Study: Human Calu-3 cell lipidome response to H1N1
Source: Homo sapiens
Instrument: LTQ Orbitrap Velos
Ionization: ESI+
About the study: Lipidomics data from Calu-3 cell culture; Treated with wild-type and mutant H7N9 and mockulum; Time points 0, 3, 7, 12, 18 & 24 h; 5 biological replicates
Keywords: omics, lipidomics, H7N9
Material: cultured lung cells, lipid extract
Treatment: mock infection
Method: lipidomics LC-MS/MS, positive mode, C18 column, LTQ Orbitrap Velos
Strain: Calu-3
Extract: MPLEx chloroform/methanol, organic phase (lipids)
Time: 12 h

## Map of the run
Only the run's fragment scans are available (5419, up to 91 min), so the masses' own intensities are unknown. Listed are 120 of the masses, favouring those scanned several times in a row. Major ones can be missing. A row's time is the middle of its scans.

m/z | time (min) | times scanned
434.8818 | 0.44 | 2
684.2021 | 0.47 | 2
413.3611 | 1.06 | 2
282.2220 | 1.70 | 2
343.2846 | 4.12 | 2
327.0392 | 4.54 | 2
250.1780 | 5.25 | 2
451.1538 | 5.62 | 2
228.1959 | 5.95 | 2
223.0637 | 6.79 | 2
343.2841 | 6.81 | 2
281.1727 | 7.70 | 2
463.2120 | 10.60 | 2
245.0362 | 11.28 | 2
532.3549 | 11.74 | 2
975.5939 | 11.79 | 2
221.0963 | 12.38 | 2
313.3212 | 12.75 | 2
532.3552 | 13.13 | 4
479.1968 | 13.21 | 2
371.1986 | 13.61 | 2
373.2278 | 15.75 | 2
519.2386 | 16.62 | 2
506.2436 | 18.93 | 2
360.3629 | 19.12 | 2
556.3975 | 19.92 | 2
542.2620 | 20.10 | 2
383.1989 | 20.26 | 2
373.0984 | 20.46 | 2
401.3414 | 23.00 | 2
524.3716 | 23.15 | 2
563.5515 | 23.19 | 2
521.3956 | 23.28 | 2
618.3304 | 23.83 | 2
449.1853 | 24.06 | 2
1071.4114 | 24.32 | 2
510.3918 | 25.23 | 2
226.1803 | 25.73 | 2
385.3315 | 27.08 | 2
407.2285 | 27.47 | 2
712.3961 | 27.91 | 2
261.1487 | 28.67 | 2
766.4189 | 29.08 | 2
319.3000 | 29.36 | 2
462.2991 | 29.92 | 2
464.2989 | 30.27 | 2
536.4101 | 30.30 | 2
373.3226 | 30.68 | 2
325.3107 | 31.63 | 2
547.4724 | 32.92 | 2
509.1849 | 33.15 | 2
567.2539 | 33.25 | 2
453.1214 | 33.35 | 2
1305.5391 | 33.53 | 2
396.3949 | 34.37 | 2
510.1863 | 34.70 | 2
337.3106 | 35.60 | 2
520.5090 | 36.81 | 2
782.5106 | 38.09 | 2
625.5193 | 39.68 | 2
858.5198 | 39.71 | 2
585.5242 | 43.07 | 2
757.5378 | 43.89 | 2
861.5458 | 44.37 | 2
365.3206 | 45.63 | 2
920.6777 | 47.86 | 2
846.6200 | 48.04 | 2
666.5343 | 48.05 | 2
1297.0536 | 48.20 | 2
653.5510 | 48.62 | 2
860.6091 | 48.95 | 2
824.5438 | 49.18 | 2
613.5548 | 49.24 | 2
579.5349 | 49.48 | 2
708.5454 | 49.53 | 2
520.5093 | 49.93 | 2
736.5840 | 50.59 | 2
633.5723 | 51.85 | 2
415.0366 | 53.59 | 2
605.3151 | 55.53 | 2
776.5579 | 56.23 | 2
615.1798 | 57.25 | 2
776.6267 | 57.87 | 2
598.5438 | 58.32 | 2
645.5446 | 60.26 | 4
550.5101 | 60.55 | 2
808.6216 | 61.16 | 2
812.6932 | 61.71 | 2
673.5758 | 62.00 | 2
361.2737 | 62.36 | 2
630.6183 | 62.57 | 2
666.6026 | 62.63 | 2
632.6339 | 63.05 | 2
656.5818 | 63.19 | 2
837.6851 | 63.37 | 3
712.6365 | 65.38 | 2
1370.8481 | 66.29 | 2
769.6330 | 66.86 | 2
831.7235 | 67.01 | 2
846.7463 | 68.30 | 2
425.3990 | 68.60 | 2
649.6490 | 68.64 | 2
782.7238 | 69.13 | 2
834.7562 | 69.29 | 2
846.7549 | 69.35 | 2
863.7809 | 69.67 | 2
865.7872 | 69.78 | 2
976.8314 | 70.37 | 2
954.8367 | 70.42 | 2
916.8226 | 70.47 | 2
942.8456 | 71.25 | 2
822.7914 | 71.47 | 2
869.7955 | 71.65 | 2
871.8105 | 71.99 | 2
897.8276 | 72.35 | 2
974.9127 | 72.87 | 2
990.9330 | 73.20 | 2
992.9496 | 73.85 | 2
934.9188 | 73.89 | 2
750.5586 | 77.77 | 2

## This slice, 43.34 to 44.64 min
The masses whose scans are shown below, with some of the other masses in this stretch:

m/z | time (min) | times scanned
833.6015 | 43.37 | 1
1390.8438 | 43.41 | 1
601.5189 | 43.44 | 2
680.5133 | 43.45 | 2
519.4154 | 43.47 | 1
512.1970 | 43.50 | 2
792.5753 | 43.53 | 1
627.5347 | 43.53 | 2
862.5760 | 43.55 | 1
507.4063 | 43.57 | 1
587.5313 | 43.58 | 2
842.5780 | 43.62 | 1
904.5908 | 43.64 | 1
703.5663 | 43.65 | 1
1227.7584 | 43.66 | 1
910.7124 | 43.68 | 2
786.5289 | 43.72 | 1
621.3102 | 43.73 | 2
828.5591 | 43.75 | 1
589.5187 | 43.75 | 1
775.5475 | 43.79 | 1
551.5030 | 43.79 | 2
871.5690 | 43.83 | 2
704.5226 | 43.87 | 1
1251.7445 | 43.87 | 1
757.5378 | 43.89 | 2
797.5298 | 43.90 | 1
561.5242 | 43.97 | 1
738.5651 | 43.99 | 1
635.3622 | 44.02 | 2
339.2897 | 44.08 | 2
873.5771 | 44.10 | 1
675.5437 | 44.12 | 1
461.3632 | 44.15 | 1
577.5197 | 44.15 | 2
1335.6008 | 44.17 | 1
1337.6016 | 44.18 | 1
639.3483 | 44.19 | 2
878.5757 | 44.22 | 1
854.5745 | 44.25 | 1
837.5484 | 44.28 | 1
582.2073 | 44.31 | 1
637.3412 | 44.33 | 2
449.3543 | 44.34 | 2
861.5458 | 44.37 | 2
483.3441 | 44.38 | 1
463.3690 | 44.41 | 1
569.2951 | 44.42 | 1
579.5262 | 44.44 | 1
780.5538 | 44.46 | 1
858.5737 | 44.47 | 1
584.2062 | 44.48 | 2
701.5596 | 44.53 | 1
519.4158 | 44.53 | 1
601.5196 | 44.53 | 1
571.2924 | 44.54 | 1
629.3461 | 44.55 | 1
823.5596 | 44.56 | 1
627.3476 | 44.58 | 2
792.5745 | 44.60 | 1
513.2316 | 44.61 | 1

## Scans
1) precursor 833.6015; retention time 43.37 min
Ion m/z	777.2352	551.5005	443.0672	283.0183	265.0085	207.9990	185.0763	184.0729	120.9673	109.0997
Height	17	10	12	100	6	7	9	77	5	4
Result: Ion formula probably C44H86N2O10P+. Another ion of the same compound would help confirm this.

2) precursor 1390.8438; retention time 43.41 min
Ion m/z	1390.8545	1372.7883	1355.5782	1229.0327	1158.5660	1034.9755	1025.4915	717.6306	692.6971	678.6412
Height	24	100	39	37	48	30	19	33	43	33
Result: The ion is C66H124N3O27+. Another ion of the same compound would help confirm this. Some main peaks are unassigned, so the spectrum may be mixed.

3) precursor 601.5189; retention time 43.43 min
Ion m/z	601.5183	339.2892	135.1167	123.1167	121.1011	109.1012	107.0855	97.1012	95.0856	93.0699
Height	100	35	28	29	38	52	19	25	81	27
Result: C39H69O4+; most likely C39H70O5 as [M+H-H2O]+. No structure assigned.

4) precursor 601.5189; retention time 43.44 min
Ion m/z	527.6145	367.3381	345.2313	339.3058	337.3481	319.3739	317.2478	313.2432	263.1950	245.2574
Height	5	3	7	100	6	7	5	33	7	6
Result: Ion formula probably C39H69O4+.

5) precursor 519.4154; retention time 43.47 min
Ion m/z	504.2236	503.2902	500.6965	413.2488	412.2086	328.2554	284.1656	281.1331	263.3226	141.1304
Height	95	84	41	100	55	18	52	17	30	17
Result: Ion formula probably C31H55N2O4+. This scan alone may not settle the call.

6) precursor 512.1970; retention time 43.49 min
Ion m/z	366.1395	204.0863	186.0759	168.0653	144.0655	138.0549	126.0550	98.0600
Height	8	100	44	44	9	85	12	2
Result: [M+H-H2O]+ of C20H35NO15; a weak lead is globo-H, CC(=O)NC1C(O)OC(CO)C(O)C1OC1OC(CO)C(O)C(O)C1OC1OC(C)C(O)C(O)C1O or something close to it.
Ranked candidates for C20H35NO15 [M+H-H2O]+: globo-H, CC(=O)NC1C(O)OC(CO)C(O)C1OC1OC(CO)C(O)C(O)C1OC1OC(C)C(O)C(O)C1O, p=31%; Glycan Le-X Trisaccharide, CC(=O)NC1C(O)OC(CO)C(OC2OC(CO)C(O)C(O)C2O)C1OC1OC(C)C(O)C(O)C1O, p=8%; Glycan Le-A Trisaccharide, CC(=O)NC1C(O)OC(CO)C(OC2OC(C)C(O)C(O)C2O)C1OC1OC(CO)C(O)C(O)C1O, p=6%; other, p=55%

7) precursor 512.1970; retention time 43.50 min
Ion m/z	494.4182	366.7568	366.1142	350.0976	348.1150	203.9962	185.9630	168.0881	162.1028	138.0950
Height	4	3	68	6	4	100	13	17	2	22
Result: The ion is C20H34NO14+. This scan alone may not settle the call.

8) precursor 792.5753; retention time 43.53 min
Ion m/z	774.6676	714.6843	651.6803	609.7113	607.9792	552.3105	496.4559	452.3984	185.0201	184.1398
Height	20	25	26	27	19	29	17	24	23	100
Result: Ion formula probably C42H83NO10P+. Some main peaks are unassigned, so the spectrum may be mixed.

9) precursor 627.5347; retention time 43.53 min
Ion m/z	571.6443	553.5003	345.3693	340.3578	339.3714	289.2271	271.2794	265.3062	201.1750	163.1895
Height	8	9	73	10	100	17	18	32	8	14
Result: The ion is C41H71O4+. This scan alone may not settle the call.

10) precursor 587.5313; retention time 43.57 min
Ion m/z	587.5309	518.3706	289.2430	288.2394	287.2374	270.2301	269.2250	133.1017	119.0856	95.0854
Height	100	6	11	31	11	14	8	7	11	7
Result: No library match. No confident formula. Low-mass fragments fit 133.1017 C10H13+, 119.0856 C9H11+, 95.0854 C7H11+.

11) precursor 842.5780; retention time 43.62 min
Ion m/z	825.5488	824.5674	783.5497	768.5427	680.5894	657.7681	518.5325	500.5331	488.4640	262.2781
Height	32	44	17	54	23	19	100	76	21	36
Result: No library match. No confident formula. Mass differences fit NH3 to 825.5488, H2O to 824.5674.

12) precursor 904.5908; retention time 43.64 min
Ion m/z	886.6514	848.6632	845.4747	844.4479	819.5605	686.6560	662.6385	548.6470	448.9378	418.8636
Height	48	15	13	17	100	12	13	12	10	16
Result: Ion formula probably C47H87NO13P+.

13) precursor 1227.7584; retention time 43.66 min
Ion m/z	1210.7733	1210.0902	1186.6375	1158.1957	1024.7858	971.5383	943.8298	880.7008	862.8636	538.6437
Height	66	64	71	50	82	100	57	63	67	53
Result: Ion formula probably C60H111N2O23+. Another ion of the same compound would help confirm this.

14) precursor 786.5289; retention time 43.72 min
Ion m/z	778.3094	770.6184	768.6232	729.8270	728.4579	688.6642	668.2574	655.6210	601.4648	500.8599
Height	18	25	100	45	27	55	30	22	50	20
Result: Ion formula probably C42H77NO10P+. This scan alone may not settle the call.

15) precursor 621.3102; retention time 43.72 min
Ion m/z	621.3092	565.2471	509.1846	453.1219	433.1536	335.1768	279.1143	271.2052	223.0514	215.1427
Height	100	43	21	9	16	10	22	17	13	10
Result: C33H51O7P2+; most likely C33H50O7P2 as [M+H]+. No structure assigned.

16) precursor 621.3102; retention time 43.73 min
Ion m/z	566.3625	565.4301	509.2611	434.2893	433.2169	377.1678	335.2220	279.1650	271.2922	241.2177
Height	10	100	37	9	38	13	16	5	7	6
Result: The ion is C33H51O7P2+. This scan alone may not settle the call.

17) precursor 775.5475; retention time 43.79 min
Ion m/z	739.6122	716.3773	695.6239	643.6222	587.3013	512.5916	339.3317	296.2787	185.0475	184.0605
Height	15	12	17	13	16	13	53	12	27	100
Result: Ion formula probably C42H80O10P+. Another ion of the same compound would help confirm this. Some main peaks are unassigned, so the spectrum may be mixed.

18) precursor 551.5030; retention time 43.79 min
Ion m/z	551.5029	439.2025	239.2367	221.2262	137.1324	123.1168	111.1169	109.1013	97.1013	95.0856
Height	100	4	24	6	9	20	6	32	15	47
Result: The ion is C35H67O4+.

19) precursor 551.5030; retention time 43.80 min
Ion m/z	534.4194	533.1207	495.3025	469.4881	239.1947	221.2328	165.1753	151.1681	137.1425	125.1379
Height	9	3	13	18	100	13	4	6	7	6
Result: The ion is C35H67O4+. This scan alone may not settle the call.

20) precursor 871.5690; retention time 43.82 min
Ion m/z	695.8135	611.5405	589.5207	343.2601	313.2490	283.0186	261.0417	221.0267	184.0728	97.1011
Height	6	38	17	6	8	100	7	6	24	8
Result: Ion formula probably C47H84O12P+. This scan alone may not settle the call.

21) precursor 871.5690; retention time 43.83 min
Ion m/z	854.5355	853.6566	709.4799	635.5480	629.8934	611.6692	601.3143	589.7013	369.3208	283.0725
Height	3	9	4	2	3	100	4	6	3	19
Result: Ion formula probably C47H84O12P+. This scan alone may not settle the call. Some main peaks are unassigned, so the spectrum may be mixed.

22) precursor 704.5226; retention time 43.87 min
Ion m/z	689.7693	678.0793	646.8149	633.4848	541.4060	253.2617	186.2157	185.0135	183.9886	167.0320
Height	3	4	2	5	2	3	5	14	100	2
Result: Ion formula probably C38H75NO8P+. This scan alone may not settle the call.

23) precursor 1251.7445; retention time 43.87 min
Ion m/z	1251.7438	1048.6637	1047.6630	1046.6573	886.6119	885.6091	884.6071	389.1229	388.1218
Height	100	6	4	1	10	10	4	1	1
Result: Ion formula probably C60H110N2NaO23+. What was isolated is the M+2 isotope of that ion.

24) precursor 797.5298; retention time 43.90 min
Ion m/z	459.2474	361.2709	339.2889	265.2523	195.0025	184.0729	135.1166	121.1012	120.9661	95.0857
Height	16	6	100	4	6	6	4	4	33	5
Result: Ion formula probably C42H79NaO10P+.

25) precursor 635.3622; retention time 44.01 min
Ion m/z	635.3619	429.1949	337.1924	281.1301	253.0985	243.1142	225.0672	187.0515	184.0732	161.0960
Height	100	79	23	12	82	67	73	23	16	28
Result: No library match. Ranked ion formulas (unconfirmed): C35H57O6P2+ 0.28.

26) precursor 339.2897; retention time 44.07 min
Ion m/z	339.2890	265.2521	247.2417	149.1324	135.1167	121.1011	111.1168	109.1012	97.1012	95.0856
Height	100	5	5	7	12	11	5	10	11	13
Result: MG 18:1, C21H40O4, [M+H-H2O]+ (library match).

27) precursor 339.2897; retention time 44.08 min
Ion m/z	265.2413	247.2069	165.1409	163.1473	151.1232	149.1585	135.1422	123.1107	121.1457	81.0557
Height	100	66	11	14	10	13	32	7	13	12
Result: The ion is C21H39O3+. This scan alone may not settle the call.

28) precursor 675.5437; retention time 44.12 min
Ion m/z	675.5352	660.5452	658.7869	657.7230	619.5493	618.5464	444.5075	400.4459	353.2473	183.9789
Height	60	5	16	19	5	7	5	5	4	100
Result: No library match. Ranked ion formulas (unconfirmed): C37H76N2O6P+ 0.15.

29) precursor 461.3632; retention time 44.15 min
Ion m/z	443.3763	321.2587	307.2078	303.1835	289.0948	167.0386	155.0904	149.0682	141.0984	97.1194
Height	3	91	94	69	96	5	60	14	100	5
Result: Ion formula probably C29H49O4+. Another ion of the same compound would help confirm this. Some main peaks are unassigned, so the spectrum may be mixed.

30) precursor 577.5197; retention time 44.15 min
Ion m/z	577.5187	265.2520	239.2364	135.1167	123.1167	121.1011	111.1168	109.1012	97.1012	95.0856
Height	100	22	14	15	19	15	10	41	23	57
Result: The ion is C37H69O4+.

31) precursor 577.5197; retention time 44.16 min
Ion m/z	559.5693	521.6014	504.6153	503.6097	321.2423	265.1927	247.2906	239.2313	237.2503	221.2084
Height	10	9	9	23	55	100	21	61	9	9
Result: The ion is C37H69O4+. This scan alone may not settle the call.

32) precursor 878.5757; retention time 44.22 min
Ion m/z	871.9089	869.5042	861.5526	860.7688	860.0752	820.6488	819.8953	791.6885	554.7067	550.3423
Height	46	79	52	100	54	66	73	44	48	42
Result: Ion formula probably C45H85NO13P+. This scan alone may not settle the call. Some main peaks are unassigned, so the spectrum may be mixed.

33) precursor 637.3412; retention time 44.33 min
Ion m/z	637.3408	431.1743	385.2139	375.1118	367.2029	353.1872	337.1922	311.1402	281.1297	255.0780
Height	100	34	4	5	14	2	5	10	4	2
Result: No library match. Ranked ion formulas (unconfirmed): C34H55O7P2+ 0.40.

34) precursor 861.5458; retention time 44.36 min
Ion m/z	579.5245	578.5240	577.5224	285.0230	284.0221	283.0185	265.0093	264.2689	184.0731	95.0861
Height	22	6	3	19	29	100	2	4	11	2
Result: Ion formula probably C43H83NaO13P+.

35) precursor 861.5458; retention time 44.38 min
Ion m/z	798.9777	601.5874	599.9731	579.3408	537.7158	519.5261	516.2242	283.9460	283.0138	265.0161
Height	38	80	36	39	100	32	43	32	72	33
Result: Ion formula probably C43H83NaO13P+.

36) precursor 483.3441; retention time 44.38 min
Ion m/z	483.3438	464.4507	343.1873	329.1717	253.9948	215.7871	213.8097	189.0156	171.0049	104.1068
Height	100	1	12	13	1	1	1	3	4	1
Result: C29H48NaO4+; most likely C29H48O4 as [M+Na]+. No structure assigned.
Ranked candidates for C29H48O4 [M+Na]+: 1-O-decyl 2-O-undecyl benzene-1,2-dicarboxylate, CCCCCCCCCCCOC(=O)c1ccccc1C(=O)OCCCCCCCCCC, p=27%; 1-O-decyl 2-O-(9-methyldecyl) benzene-1,2-dicarboxylate, CCCCCCCCCCOC(=O)c1ccccc1C(=O)OCCCCCCCCC(C)C, p=10%; CC(C)CCCCCCCCOC(=O)c1ccccc1C(=O)OCCCCCCCC(C)C, p=7%; 2-O-(8-methylnonyl) 1-O-undecyl benzene-1,2-dicarboxylate, CCCCCCCCCCCOC(=O)c1ccccc1C(=O)OCCCCCCCC(C)C, p=5%; other, p=51%

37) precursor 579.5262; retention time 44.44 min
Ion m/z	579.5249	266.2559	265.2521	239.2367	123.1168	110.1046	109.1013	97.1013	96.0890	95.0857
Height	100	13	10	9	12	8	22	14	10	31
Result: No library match. No confident formula. Low-mass fragments fit 123.1168 C9H15+, 109.1013 C8H13+, 97.1013 C7H13+, 95.0857 C7H11+.

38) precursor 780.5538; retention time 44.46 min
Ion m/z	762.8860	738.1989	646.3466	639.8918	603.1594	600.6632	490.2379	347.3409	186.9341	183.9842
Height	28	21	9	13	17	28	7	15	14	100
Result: Ion formula probably C44H79NO8P+. This scan alone may not settle the call. Some main peaks are unassigned, so the spectrum may be mixed.

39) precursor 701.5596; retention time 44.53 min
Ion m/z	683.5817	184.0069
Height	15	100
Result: C39H78N2O6P+; most likely C39H77N2O6P as [M+H]+. No structure assigned. This scan alone may not settle the call.

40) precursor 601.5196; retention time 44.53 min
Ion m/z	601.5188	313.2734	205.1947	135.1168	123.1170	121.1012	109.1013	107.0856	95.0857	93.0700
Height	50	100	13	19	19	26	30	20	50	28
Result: Ion formula probably C39H69O4+.

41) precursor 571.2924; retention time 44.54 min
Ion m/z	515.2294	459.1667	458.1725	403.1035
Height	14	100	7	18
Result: Tentatively Belfosdil, CCCCOP(=O)(CC(CCOc1ccccc1)CP(=O)(OCCCC)OCCCC)OCCCC (C27H50O7P2, [M+Na]+).
Ranked candidates for C27H50O7P2 [M+Na]+: Belfosdil, CCCCOP(=O)(CC(CCOc1ccccc1)CP(=O)(OCCCC)OCCCC)OCCCC, p=57%; other, p=43%

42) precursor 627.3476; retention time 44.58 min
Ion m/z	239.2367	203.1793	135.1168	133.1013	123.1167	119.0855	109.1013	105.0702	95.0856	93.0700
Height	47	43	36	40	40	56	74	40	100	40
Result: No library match. Ranked ion formulas (unconfirmed): C43H47O4+ 0.18; C31H51N2O11+ 0.09. Low-mass fragments fit 123.1167 C9H15+, 119.0855 C9H11+, 109.1013 C8H13+, 95.0856 C7H11+, 93.0700 C7H9+.

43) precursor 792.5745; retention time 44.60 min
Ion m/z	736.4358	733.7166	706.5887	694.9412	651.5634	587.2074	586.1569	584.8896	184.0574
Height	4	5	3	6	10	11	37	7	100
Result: Ion formula probably C42H83NO10P+.

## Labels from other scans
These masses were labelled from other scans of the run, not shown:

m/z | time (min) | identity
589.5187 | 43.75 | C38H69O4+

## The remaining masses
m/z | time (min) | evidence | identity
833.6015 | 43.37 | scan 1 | tentatively C44H86N2O10P+
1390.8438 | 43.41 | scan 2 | probably C66H124N3O27+ (the spectrum may be mixed)
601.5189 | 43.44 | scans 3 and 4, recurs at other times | probably C39H70O5 [M+H-H2O]+ (perhaps background, or a peak's tail)
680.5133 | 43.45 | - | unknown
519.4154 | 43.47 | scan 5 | tentatively C31H55N2O4+
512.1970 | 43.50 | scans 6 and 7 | tentatively globo-H or an isomer, C20H35NO15 [M+H-H2O]+
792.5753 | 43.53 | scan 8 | tentatively C42H83NO10P+ (the spectrum may be mixed)
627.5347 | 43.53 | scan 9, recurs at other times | probably C41H71O4+ (perhaps background, or a peak's tail)
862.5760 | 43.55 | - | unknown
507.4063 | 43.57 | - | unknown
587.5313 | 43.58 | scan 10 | unknown
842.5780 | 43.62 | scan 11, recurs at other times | unknown (perhaps background, or a peak's tail)
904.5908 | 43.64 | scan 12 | tentatively C47H87NO13P+
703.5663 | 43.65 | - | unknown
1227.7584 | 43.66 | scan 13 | tentatively C60H111N2O23+
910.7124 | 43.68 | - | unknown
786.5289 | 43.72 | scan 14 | tentatively C42H77NO10P+
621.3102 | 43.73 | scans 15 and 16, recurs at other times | probably C33H50O7P2 [M+H]+ (perhaps background, or a peak's tail)
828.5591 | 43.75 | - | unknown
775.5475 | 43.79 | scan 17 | tentatively C42H80O10P+ (the spectrum may be mixed)
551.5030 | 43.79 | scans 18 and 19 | C35H67O4+
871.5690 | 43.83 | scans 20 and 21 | tentatively C47H84O12P+
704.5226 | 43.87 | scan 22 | tentatively C38H75NO8P+
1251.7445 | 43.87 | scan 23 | perhaps an isotope peak of C60H110N2NaO23+
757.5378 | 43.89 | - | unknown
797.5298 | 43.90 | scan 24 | tentatively C42H79NaO10P+
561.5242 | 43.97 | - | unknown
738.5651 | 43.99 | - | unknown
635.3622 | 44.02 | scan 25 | unknown
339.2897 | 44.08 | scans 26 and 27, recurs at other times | putatively MG 18:1, C21H40O4 [M+H-H2O]+ (perhaps background, or a peak's tail)
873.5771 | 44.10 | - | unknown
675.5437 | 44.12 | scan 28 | unknown
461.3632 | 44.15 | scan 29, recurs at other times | tentatively C29H49O4+ (the spectrum may be mixed) (perhaps background, or a peak's tail)
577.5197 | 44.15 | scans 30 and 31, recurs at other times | C37H69O4+ (perhaps background, or a peak's tail)
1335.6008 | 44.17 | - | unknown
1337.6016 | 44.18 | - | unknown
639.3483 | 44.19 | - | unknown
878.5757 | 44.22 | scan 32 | tentatively C45H85NO13P+ (the spectrum may be mixed)
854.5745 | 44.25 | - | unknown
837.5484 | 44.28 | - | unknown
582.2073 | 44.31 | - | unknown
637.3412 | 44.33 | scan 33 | unknown
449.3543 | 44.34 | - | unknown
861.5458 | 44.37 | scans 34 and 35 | tentatively C43H83NaO13P+
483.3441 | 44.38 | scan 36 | probably C29H48O4 [M+Na]+
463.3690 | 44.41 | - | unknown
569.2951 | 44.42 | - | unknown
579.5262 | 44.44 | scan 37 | unknown
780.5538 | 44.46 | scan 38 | tentatively C44H79NO8P+ (the spectrum may be mixed)
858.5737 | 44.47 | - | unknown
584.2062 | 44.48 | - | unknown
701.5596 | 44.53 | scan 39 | probably C39H77N2O6P [M+H]+
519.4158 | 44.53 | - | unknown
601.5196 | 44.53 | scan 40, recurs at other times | tentatively C39H69O4+ (perhaps background, or a peak's tail)
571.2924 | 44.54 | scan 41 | tentatively Belfosdil, C27H50O7P2 [M+Na]+
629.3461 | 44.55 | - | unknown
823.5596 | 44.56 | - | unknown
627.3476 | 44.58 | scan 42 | unknown
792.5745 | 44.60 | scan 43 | tentatively C42H83NO10P+
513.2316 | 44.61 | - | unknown